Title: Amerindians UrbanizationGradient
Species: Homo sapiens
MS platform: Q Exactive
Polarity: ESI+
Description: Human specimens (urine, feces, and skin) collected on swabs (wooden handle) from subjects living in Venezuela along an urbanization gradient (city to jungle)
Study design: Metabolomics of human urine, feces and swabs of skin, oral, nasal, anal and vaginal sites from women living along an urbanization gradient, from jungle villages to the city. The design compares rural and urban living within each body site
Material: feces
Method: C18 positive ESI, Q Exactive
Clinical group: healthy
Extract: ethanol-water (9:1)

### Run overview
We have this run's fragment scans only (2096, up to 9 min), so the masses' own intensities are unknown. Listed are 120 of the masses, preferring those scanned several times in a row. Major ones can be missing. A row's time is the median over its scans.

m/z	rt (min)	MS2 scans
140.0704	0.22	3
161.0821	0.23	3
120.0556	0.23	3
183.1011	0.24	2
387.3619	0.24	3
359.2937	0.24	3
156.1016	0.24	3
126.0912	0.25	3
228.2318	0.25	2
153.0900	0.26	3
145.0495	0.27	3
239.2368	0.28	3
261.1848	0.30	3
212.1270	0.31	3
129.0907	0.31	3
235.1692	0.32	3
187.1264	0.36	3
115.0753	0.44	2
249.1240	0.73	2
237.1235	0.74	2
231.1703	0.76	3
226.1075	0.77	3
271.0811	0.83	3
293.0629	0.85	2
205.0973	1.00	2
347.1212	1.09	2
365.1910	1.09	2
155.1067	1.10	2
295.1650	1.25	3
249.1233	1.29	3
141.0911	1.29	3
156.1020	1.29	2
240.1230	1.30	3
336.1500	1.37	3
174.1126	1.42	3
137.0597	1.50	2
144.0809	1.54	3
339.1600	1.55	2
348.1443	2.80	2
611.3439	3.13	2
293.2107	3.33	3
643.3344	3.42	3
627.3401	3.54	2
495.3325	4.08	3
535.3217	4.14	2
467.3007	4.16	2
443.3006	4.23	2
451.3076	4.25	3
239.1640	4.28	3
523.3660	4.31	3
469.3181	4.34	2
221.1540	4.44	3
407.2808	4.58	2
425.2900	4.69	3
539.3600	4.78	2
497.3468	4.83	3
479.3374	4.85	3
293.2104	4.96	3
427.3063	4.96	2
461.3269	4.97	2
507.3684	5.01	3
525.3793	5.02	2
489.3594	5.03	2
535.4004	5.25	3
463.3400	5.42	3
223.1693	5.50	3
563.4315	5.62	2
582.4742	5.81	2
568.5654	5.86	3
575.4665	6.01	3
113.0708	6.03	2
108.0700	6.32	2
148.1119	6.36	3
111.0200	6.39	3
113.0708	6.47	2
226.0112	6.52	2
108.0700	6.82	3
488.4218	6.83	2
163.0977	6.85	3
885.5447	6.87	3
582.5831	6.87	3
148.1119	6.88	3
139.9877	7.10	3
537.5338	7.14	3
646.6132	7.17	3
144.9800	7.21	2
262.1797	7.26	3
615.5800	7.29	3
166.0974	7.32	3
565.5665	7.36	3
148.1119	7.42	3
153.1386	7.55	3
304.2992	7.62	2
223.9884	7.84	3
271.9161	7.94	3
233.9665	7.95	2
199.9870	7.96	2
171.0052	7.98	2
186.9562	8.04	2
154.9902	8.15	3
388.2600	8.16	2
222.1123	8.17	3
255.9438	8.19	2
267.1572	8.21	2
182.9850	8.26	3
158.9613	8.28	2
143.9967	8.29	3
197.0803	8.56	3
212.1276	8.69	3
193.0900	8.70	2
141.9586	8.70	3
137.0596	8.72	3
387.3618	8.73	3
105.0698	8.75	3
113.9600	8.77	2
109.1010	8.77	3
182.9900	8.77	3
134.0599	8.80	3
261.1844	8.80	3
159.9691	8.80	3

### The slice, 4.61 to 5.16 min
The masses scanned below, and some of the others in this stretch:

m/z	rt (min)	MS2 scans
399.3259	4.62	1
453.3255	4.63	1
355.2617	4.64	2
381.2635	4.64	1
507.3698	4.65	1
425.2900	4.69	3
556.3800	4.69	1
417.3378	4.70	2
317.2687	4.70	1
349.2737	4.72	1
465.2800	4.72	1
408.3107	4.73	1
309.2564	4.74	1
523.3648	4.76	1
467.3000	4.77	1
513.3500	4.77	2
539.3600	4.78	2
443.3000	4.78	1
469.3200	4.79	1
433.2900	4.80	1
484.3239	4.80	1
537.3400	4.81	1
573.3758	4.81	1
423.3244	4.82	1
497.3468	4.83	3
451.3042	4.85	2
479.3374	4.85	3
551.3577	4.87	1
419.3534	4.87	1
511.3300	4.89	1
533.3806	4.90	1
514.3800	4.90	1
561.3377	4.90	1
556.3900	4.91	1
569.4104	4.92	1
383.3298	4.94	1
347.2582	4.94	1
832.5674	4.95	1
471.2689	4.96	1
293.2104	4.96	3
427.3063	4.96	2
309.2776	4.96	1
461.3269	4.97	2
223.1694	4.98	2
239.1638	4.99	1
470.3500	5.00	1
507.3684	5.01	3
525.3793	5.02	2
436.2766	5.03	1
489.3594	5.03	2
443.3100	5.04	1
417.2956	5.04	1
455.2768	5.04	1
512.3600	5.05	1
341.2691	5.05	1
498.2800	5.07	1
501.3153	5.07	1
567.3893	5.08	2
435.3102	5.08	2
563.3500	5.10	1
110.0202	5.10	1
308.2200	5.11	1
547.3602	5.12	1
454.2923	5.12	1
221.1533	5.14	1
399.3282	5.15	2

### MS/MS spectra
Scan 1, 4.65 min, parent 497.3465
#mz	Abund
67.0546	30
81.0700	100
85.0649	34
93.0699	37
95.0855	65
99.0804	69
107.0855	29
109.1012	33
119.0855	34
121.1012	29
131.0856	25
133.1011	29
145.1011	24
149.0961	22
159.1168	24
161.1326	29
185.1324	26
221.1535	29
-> Best formula C28H48O7 as [M+H]+; not identified further.
Peak formulas, by exact mass: 221.1535 C14H21O2+; 185.1324 C14H17+; 161.1326 C12H17+; 159.1168 C12H15+; 149.0961 C10H13O+; 145.1011 C11H13+; 133.1011 C10H13+; 131.0856 C10H11+; 119.0855 C9H11+; 109.1012 C8H13+; 107.0855 C8H11+; 99.0804 C6H11O+; 95.0855 C7H11+; 93.0699 C7H9+; 85.0649 C5H9O+; 81.0700 C6H9+; 67.0546 C5H7+

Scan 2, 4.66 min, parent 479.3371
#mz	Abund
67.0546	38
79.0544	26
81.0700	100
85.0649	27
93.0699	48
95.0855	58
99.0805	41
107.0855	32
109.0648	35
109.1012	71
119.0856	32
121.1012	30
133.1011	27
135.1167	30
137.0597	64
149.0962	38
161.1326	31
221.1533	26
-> Appears at about the same time as scan 1, and the two masses fit one molecule, C28H48O7, as [M+H]+ there and [M+H-H2O]+ here. The ion is then C28H47O6+.
Peak formulas, by exact mass: 221.1533 C14H21O2+; 161.1326 C12H17+; 149.0962 C10H13O+; 137.0597 C8H9O2+; 135.1167 C10H15+; 133.1011 C10H13+; 119.0856 C9H11+; 109.1012 C8H13+; 109.0648 C7H9O+; 107.0855 C8H11+; 99.0805 C6H11O+; 95.0855 C7H11+; 93.0699 C7H9+; 85.0649 C5H9O+; 81.0700 C6H9+; 79.0544 C6H7+; 67.0546 C5H7+

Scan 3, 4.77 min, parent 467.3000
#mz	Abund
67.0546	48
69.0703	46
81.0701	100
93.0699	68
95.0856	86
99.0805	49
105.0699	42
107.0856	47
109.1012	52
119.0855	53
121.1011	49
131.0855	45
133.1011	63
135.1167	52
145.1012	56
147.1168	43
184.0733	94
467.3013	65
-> Low-mass fragments fit 147.1168 C11H15+, 145.1012 C11H13+, 135.1167 C10H15+, 133.1011 C10H13+, 131.0855 C10H11+, 119.0855 C9H11+, 109.1012 C8H13+, 107.0856 C8H11+, 105.0699 C8H9+, 95.0856 C7H11+, 93.0699 C7H9+, 81.0701 C6H9+, 69.0703 C5H9+, 67.0546 C5H7+. Tentative formulas, best first: C26H43O7+, score 0.50.

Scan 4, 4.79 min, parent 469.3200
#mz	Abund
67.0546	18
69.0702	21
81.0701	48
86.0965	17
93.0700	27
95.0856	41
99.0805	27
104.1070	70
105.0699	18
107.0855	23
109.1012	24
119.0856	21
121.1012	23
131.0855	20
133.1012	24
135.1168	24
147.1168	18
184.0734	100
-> Low-mass fragments fit 147.1168 C11H15+, 135.1168 C10H15+, 133.1012 C10H13+, 131.0855 C10H11+, 119.0856 C9H11+, 109.1012 C8H13+, 107.0855 C8H11+, 105.0699 C8H9+, 104.1070 C5H14NO+, 95.0856 C7H11+, 93.0700 C7H9+, 86.0965 C5H12N+, 81.0701 C6H9+, 69.0702 C5H9+, 67.0546 C5H7+. Commonly read as 104.1070 (choline), though other structures fit.

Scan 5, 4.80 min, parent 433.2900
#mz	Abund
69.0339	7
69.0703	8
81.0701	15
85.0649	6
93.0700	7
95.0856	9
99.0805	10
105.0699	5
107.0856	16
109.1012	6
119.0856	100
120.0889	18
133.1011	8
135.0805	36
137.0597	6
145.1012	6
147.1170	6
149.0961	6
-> Tentative formulas, best first: C21H41N2O7+, score 0.56. If right, neutral C21H40N2O7, [M+H]+. Under C21H41N2O7+: fragments: 149.0961 C10H13O+, 147.1170 C11H15+, 145.1012 C11H13+, 137.0597 C8H9O2+, 135.0805 C9H11O+, 133.1011 C10H13+, 119.0856 C9H11+, 109.1012 C8H13+, 107.0856 C8H11+, 105.0699 C8H9+, 99.0805 C6H11O+, 95.0856 C7H11+, 93.0700 C7H9+, 85.0649 C5H9O+, 81.0701 C6H9+, 69.0703 C5H9+, 69.0339 C4H5O+. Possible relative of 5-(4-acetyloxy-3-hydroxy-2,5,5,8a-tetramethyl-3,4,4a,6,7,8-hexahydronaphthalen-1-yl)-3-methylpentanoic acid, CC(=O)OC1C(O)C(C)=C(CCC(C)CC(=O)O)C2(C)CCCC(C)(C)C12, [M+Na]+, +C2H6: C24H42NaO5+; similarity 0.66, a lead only.

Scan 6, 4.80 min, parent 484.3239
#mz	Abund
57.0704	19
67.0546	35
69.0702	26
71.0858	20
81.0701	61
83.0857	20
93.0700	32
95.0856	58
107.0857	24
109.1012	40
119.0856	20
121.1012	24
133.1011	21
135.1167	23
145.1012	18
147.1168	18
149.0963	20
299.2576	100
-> Low-mass fragments fit 147.1168 C11H15+, 145.1012 C11H13+, 135.1167 C10H15+, 133.1011 C10H13+, 119.0856 C9H11+, 109.1012 C8H13+, 107.0857 C8H11+, 95.0856 C7H11+, 93.0700 C7H9+, 83.0857 C6H11+, 81.0701 C6H9+, 71.0858 C5H11+, 69.0702 C5H9+, 67.0546 C5H7+, 57.0704 C4H9+. Tentative formulas, best first: C26H46NO7+, score 0.19.

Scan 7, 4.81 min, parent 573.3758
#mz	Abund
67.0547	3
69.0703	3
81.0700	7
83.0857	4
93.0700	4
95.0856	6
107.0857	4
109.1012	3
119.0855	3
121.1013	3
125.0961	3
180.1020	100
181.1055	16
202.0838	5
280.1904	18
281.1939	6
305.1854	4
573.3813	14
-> Tentative formulas, best first: C29H53N2O9+, score 0.57; C30H57N2O4S2+, score 0.09. If right, neutral C29H52N2O9, [M+H]+. Under C29H53N2O9+: assigned product ions: 280.1904 C16H26NO3+, 180.1020 C10H14NO2+, 95.0856 C7H11+, 83.0857 C6H11+, 81.0700 C6H9+.

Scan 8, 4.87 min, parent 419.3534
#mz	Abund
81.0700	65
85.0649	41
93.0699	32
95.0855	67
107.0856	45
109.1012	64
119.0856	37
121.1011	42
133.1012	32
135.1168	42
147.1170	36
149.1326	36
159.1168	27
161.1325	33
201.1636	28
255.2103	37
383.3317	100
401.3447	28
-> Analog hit: Panaxadiol | CC1(C)CCCC(C)(C2CCC3(C)C2C(O)CC2C4(C)CCC(O)C(C)(C)C4CCC23C)O1 | [M+H]+ | delta -42.0470 | -C3H6. That gives C27H46O3 ([M+H]+). The scaffold is a hypothesis.
Peak formulas, by exact mass: 383.3317 C27H43O+ (2 H2O lost); 201.1636 C15H21+; 161.1325 C12H17+; 159.1168 C12H15+; 149.1326 C11H17+; 147.1170 C11H15+; 135.1168 C10H15+; 133.1012 C10H13+; 119.0856 C9H11+; 109.1012 C8H13+; 107.0856 C8H11+; 95.0855 C7H11+; 93.0699 C7H9+; 85.0649 C5H9O+; 81.0700 C6H9+

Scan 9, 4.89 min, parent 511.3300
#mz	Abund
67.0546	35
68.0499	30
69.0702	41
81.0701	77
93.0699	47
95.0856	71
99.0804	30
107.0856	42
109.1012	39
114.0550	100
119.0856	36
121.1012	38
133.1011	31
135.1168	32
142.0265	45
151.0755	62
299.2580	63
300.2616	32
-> Low-mass fragments fit 135.1168 C10H15+, 133.1011 C10H13+, 119.0856 C9H11+, 114.0550 C5H8NO2+, 109.1012 C8H13+, 107.0856 C8H11+, 95.0856 C7H11+, 93.0699 C7H9+, 81.0701 C6H9+, 69.0702 C5H9+, 68.0499 C4H6N+, 67.0546 C5H7+.

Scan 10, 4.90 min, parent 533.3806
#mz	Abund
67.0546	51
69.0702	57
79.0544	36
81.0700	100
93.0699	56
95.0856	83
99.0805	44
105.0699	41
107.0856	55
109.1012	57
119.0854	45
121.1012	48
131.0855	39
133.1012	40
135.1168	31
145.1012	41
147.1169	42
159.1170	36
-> Ion formula C32H53O6+; adduct and structure open. (p = 0.92).
Peak formulas, by exact mass: 159.1170 C12H15+; 147.1169 C11H15+; 145.1012 C11H13+; 135.1168 C10H15+; 133.1012 C10H13+; 131.0855 C10H11+; 119.0854 C9H11+; 109.1012 C8H13+; 107.0856 C8H11+; 105.0699 C8H9+; 99.0805 C6H11O+; 95.0856 C7H11+; 93.0699 C7H9+; 81.0700 C6H9+; 79.0544 C6H7+; 69.0702 C5H9+; 67.0546 C5H7+

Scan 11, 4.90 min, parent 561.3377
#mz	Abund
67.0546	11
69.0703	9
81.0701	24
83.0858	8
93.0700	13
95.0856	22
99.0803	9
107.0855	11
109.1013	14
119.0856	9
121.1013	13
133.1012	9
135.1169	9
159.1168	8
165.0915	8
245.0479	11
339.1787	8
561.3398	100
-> [M+H]+ of C32H48O8; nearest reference CC(=O)OC1CC2C3(C)CCC(OC(=O)CC(=O)O)C(C)(C)C3CCC2(C)C2(C)CCC(C3(C)CCC(=O)O3)C12, or a close isomer.
Peak formulas, by exact mass: 561.3398 C32H49O8+ precursor; 159.1168 C12H15+; 135.1169 C10H15+; 133.1012 C10H13+; 119.0856 C9H11+; 109.1013 C8H13+; 107.0855 C8H11+; 95.0856 C7H11+; 93.0700 C7H9+; 83.0858 C6H11+; 81.0701 C6H9+; 69.0703 C5H9+; 67.0546 C5H7+

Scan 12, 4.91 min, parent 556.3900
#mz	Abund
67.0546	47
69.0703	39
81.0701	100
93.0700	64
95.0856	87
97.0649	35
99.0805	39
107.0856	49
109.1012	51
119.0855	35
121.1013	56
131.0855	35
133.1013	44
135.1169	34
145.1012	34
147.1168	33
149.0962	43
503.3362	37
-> Low-mass fragments fit 147.1168 C11H15+, 145.1012 C11H13+, 135.1169 C10H15+, 133.1013 C10H13+, 131.0855 C10H11+, 119.0855 C9H11+, 109.1012 C8H13+, 107.0856 C8H11+, 95.0856 C7H11+, 93.0700 C7H9+, 81.0701 C6H9+, 69.0703 C5H9+, 67.0546 C5H7+.

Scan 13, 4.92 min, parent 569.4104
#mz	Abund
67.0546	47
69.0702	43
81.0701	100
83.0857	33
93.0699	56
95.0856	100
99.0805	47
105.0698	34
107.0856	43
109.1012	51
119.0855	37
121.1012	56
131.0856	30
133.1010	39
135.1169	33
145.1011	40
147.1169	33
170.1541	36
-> Low-mass fragments fit 147.1169 C11H15+, 145.1011 C11H13+, 135.1169 C10H15+, 133.1010 C10H13+, 131.0856 C10H11+, 119.0855 C9H11+, 109.1012 C8H13+, 107.0856 C8H11+, 105.0698 C8H9+, 95.0856 C7H11+, 93.0699 C7H9+, 83.0857 C6H11+, 81.0701 C6H9+, 69.0702 C5H9+, 67.0546 C5H7+. Tentative formulas, best first: C38H53N2O2+, score 0.09.

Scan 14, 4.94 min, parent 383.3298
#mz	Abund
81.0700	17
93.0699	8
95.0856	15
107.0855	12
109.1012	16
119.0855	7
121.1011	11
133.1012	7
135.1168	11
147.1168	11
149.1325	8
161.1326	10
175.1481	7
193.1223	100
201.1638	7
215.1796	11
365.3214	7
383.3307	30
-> Appears at about the same time as scan 8, and the two masses fit one molecule, C27H46O3, as [M+H]+ there and [M+H-2H2O]+ here. That would make the ion C27H43O+.
Peak formulas, by exact mass: 383.3307 C27H43O+ precursor; 365.3214 C27H41+ (H2O lost); 215.1796 C16H23+; 201.1638 C15H21+; 175.1481 C13H19+; 161.1326 C12H17+; 149.1325 C11H17+; 147.1168 C11H15+; 135.1168 C10H15+; 133.1012 C10H13+; 119.0855 C9H11+; 109.1012 C8H13+; 107.0855 C8H11+; 95.0856 C7H11+; 93.0699 C7H9+; 81.0700 C6H9+

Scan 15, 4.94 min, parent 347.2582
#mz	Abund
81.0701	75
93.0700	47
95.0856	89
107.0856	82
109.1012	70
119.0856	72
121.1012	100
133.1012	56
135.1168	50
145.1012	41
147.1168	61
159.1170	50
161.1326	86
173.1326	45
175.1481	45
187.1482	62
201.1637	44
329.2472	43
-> Ion formula C22H35O3+; adduct and structure open. (p = 0.99).
Peak formulas, by exact mass: 329.2472 C22H33O2+ (H2O lost); 201.1637 C15H21+; 187.1482 C14H19+; 175.1481 C13H19+; 173.1326 C13H17+; 161.1326 C12H17+; 159.1170 C12H15+; 147.1168 C11H15+; 145.1012 C11H13+; 135.1168 C10H15+; 133.1012 C10H13+; 119.0856 C9H11+; 109.1012 C8H13+; 107.0856 C8H11+; 95.0856 C7H11+; 93.0700 C7H9+; 81.0701 C6H9+

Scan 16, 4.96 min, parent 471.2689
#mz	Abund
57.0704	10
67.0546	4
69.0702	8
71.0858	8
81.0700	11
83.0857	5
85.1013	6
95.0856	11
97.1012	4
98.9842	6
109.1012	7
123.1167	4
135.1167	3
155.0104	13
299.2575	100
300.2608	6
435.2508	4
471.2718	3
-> [M+H]+ of LPG 15:0, C21H43O9P. (p = 0.91).
Peak formulas, by exact mass: 471.2718 C21H44O9P+ precursor; 435.2508 C21H40O7P+ (2 H2O lost); 299.2575 C18H35O3+; 155.0104 C3H8O5P+; 123.1167 C9H15+; 109.1012 C8H13+; 98.9842 H4O4P+; 97.1012 C7H13+; 95.0856 C7H11+; 85.1013 C6H13+; 83.0857 C6H11+; 81.0700 C6H9+; 71.0858 C5H11+; 69.0702 C5H9+; 57.0704 C4H9+

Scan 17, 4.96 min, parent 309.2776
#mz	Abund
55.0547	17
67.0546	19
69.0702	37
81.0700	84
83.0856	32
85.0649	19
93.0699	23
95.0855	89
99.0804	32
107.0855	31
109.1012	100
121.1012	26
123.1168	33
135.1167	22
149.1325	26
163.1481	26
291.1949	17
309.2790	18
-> Ion formula C20H37O2+; adduct and structure open. (p = 1.00).
Peak formulas, by exact mass: 309.2790 C20H37O2+ precursor; 163.1481 C12H19+; 149.1325 C11H17+; 135.1167 C10H15+; 123.1168 C9H15+; 109.1012 C8H13+; 107.0855 C8H11+; 99.0804 C6H11O+; 95.0855 C7H11+; 93.0699 C7H9+; 85.0649 C5H9O+; 83.0856 C6H11+; 81.0700 C6H9+; 69.0702 C5H9+; 67.0546 C5H7+; 55.0547 C4H7+

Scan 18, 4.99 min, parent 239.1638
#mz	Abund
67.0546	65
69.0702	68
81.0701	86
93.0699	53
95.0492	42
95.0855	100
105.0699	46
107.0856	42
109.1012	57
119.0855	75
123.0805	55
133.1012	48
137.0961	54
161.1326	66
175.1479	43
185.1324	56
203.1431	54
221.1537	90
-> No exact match. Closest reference: FA 18:2;O3 ([M+H-2H2O]+ 293.2111), shifted by -54.0470 (-C4H6). That gives C14H23O3+. The scaffold is a hypothesis.
Peak formulas, by exact mass: 221.1537 C14H21O2+ (H2O lost); 203.1431 C14H19O+ (2 H2O lost); 185.1324 C14H17+ (3 H2O lost); 175.1479 C13H19+ (CH2O2 + H2O lost); 161.1326 C12H17+ (C2H6O3 lost); 137.0961 C9H13O+; 133.1012 C10H13+; 123.0805 C8H11O+; 119.0855 C9H11+; 109.1012 C8H13+; 107.0856 C8H11+; 105.0699 C8H9+; 95.0855 C7H11+; 95.0492 C6H7O+; 93.0699 C7H9+; 81.0701 C6H9+; 69.0702 C5H9+; 67.0546 C5H7+

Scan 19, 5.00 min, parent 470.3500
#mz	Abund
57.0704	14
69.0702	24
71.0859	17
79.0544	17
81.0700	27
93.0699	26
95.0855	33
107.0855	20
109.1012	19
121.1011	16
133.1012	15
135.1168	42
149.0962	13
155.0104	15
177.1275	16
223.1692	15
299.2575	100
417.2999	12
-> Low-mass fragments fit 135.1168 C10H15+, 133.1012 C10H13+, 109.1012 C8H13+, 107.0855 C8H11+, 95.0855 C7H11+, 93.0699 C7H9+, 81.0700 C6H9+, 79.0544 C6H7+, 71.0859 C5H11+, 69.0702 C5H9+, 57.0704 C4H9+. Tentative formulas, best first: C26H48NO6+, score 0.26.

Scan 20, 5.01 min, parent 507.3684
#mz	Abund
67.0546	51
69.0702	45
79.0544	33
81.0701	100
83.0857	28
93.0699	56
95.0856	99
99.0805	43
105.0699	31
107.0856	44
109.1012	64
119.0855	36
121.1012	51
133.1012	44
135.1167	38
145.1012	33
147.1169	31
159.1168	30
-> Ion formula C30H51O6+; adduct and structure open. (p = 1.00).
Peak formulas, by exact mass: 159.1168 C12H15+; 147.1169 C11H15+; 145.1012 C11H13+; 135.1167 C10H15+; 133.1012 C10H13+; 119.0855 C9H11+; 109.1012 C8H13+; 107.0856 C8H11+; 105.0699 C8H9+; 99.0805 C6H11O+; 95.0856 C7H11+; 93.0699 C7H9+; 83.0857 C6H11+; 81.0701 C6H9+; 79.0544 C6H7+; 69.0702 C5H9+; 67.0546 C5H7+

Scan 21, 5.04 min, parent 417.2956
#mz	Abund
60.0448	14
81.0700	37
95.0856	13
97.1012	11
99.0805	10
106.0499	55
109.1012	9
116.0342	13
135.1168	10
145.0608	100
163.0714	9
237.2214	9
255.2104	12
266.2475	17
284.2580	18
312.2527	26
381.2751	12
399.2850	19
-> Likely formula C21H40N2O6 ([M+H]+, ion C21H41N2O6+). (p = 0.91). Likely class: Carboxylic acids and derivatives. A better scan would help confirm this.
Structure candidates for C21H40N2O6 [M+H]+, most likely first: 0.13 CCCCCCCCCCCCCC(O)CC(=O)NCC(=O)NC(CO)C(=O)O (in silico); 0.05 CC(C)CCCCCCCCCCC(O)CC(=O)NCC(=O)NC(CO)C(=O)O (in silico); 0.82 something else
Peak formulas, by exact mass: 399.2850 C21H39N2O5+ (H2O lost); 381.2751 C21H37N2O4+ (2 H2O lost); 312.2527 C18H34NO3+; 284.2580 C17H34NO2+; 266.2475 C17H32NO+; 255.2104 C19H27+; 237.2214 C16H29O+; 163.0714 C5H11N2O4+; 145.0608 C5H9N2O3+; 135.1168 C10H15+; 116.0342 C4H6NO3+; 109.1012 C8H13+; 106.0499 C3H8NO3+; 99.0805 C6H11O+; 97.1012 C7H13+; 95.0856 C7H11+; 81.0700 C6H9+; 60.0448 C2H6NO+

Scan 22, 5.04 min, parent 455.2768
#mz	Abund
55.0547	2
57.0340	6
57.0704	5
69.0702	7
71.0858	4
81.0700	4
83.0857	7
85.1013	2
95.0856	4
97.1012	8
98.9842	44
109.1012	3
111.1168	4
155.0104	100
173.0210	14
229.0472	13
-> A weak lead: LPG O-15:1, C21H43O8P, [M+H]+. (p = 0.51).
Peak formulas, by exact mass: 229.0472 C6H14O7P+; 173.0210 C3H10O6P+; 155.0104 C3H8O5P+; 111.1168 C8H15+; 98.9842 H4O4P+; 97.1012 C7H13+; 95.0856 C7H11+; 83.0857 C6H11+; 71.0858 C5H11+; 69.0702 C5H9+; 57.0704 C4H9+; 57.0340 C3H5O+

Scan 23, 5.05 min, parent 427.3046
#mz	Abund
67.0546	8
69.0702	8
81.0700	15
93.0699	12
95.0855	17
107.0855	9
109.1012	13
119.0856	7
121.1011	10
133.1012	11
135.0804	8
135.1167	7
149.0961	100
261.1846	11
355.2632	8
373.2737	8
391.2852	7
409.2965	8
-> Best ion formula, uncertain: C24H43O6+. This ion alone may not settle the call. (p = 0.66).
Peak formulas, by exact mass: 409.2965 C24H41O5+ (H2O lost); 391.2852 C24H39O4+ (2 H2O lost); 373.2737 C24H37O3+ (3 H2O lost); 355.2632 C24H35O2+; 149.0961 C10H13O+; 135.1167 C10H15+; 135.0804 C9H11O+; 133.1012 C10H13+; 119.0856 C9H11+; 109.1012 C8H13+; 107.0855 C8H11+; 95.0855 C7H11+; 93.0699 C7H9+; 81.0700 C6H9+; 69.0702 C5H9+; 67.0546 C5H7+

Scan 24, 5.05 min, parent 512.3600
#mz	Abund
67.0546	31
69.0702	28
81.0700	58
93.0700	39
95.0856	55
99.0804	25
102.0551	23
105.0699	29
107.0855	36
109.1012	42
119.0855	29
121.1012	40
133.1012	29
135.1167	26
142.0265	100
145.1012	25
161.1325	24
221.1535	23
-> Ion formula C28H50NO7+; adduct and structure open. (p = 0.93).
Peak formulas, by exact mass: 221.1535 C14H21O2+; 161.1325 C12H17+; 145.1012 C11H13+; 142.0265 C6H6O4+•; 135.1167 C10H15+; 133.1012 C10H13+; 119.0855 C9H11+; 109.1012 C8H13+; 107.0855 C8H11+; 105.0699 C8H9+; 99.0804 C6H11O+; 95.0856 C7H11+; 93.0700 C7H9+; 81.0700 C6H9+; 69.0702 C5H9+; 67.0546 C5H7+

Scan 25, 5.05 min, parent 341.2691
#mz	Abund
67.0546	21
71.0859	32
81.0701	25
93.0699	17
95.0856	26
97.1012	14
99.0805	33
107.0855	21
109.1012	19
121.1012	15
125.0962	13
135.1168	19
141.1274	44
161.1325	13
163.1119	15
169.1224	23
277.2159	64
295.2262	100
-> Likely formula C20H36O4 ([M+H]+, ion C20H37O4+). (p = 0.93).
Peak formulas, by exact mass: 295.2262 C18H31O3+ (C2H6O lost); 277.2159 C18H29O2+; 169.1224 C10H17O2+; 163.1119 C11H15O+; 161.1325 C12H17+; 141.1274 C9H17O+; 135.1168 C10H15+; 125.0962 C8H13O+; 109.1012 C8H13+; 107.0855 C8H11+; 99.0805 C6H11O+; 97.1012 C7H13+; 95.0856 C7H11+; 93.0699 C7H9+; 81.0701 C6H9+; 71.0859 C5H11+; 67.0546 C5H7+

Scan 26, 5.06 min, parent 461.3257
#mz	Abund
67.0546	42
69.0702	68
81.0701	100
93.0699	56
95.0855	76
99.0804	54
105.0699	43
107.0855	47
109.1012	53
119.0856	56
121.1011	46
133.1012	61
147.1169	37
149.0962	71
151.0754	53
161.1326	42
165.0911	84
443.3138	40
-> Ion formula C28H45O5+; adduct and structure open. (p = 0.97).
Peak formulas, by exact mass: 443.3138 C28H43O4+ (H2O lost); 165.0911 C10H13O2+; 161.1326 C12H17+; 151.0754 C9H11O2+; 149.0962 C10H13O+; 147.1169 C11H15+; 133.1012 C10H13+; 119.0856 C9H11+; 109.1012 C8H13+; 107.0855 C8H11+; 105.0699 C8H9+; 99.0804 C6H11O+; 95.0855 C7H11+; 93.0699 C7H9+; 81.0701 C6H9+; 69.0702 C5H9+; 67.0546 C5H7+

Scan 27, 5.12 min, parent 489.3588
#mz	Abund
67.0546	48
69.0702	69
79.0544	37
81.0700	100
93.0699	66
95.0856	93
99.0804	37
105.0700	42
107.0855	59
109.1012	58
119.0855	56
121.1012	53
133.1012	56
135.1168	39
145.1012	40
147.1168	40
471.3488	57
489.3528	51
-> Neutral losses: H2O to 471.3488. Tentative formulas, best first: C30H49O5+, score 0.73; C27H53O5S+, score 0.21. Under C30H49O5+: fragment formulas: 471.3488 C30H47O4+, 147.1168 C11H15+, 145.1012 C11H13+, 135.1168 C10H15+, 133.1012 C10H13+, 119.0855 C9H11+, 109.1012 C8H13+, 107.0855 C8H11+, 105.0700 C8H9+, 99.0804 C6H11O+, 95.0856 C7H11+, 93.0699 C7H9+, 81.0700 C6H9+, 79.0544 C6H7+, 69.0702 C5H9+, 67.0546 C5H7+.

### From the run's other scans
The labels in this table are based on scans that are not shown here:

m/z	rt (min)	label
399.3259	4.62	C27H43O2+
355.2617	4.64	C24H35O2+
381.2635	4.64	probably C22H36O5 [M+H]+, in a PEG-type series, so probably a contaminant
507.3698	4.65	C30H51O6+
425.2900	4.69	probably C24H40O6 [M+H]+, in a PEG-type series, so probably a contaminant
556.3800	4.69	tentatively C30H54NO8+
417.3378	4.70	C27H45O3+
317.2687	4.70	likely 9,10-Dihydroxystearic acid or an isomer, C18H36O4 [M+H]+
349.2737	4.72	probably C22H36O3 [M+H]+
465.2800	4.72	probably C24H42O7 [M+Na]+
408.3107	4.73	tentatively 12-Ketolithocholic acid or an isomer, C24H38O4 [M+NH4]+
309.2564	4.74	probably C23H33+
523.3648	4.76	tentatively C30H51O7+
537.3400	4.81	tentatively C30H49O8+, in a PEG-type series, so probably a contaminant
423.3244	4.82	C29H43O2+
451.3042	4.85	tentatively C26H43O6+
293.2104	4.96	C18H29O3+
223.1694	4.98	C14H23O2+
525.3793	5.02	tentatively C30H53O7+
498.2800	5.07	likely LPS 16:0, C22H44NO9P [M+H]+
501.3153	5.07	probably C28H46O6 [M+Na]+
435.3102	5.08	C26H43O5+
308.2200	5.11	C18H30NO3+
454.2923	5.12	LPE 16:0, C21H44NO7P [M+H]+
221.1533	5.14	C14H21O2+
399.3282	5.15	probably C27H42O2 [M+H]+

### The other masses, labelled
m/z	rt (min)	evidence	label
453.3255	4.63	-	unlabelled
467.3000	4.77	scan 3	unlabelled
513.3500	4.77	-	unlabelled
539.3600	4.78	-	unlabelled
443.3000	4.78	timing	probably [M+H]+ of the molecule that gives 465.2800 (C24H42O7)
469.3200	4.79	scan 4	unlabelled
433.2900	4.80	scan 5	unlabelled
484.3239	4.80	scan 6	unlabelled
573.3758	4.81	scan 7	unlabelled
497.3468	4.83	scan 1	probably C28H48O7 [M+H]+
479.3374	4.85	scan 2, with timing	probably [M+H-H2O]+ of the molecule that gives 497.3468 (C28H48O7)
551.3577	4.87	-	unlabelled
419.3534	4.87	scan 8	probably C27H46O3 [M+H]+
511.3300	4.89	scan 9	unlabelled
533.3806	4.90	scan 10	C32H53O6+
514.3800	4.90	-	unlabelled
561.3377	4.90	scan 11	tentatively CC(=O)OC1CC2C3(C)CCC(OC(=O)CC(=O)O)C(C)(C)C3CCC2(C)C2(C)CCC(C3(C)CCC(=O)O3)C12 or an isomer, C32H48O8 [M+H]+
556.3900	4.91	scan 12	unlabelled
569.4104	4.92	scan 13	unlabelled
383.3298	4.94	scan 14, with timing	probably [M+H-2H2O]+ of the molecule that gives 419.3534 (C27H46O3)
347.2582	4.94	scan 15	C22H35O3+
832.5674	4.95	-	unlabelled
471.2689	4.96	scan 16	LPG 15:0, C21H43O9P [M+H]+
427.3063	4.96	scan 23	tentatively C24H43O6+
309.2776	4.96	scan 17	C20H37O2+
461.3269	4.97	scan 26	C28H45O5+
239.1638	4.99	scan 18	C14H23O3+
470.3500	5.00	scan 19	unlabelled
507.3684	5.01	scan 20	C30H51O6+
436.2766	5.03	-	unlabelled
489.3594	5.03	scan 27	unlabelled
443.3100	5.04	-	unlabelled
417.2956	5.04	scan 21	probably C21H40N2O6 [M+H]+
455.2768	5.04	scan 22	tentatively LPG O-15:1, C21H43O8P [M+H]+
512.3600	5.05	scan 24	C28H50NO7+
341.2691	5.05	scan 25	probably C20H36O4 [M+H]+
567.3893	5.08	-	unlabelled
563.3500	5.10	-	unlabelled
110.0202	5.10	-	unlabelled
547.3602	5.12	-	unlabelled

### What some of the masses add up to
- At 4.72 min, 2 masses probably come from one molecule, C24H42O7: 465.2800 [M+Na]+ and 443.3000 [M+H]+.
- At 4.83 min, 2 masses probably come from one molecule, C28H48O7: 497.3468 [M+H]+ and 479.3374 [M+H-H2O]+.
- At 4.87 min, 2 masses probably come from one molecule, C27H46O3: 419.3534 [M+H]+ and 383.3298 [M+H-2H2O]+.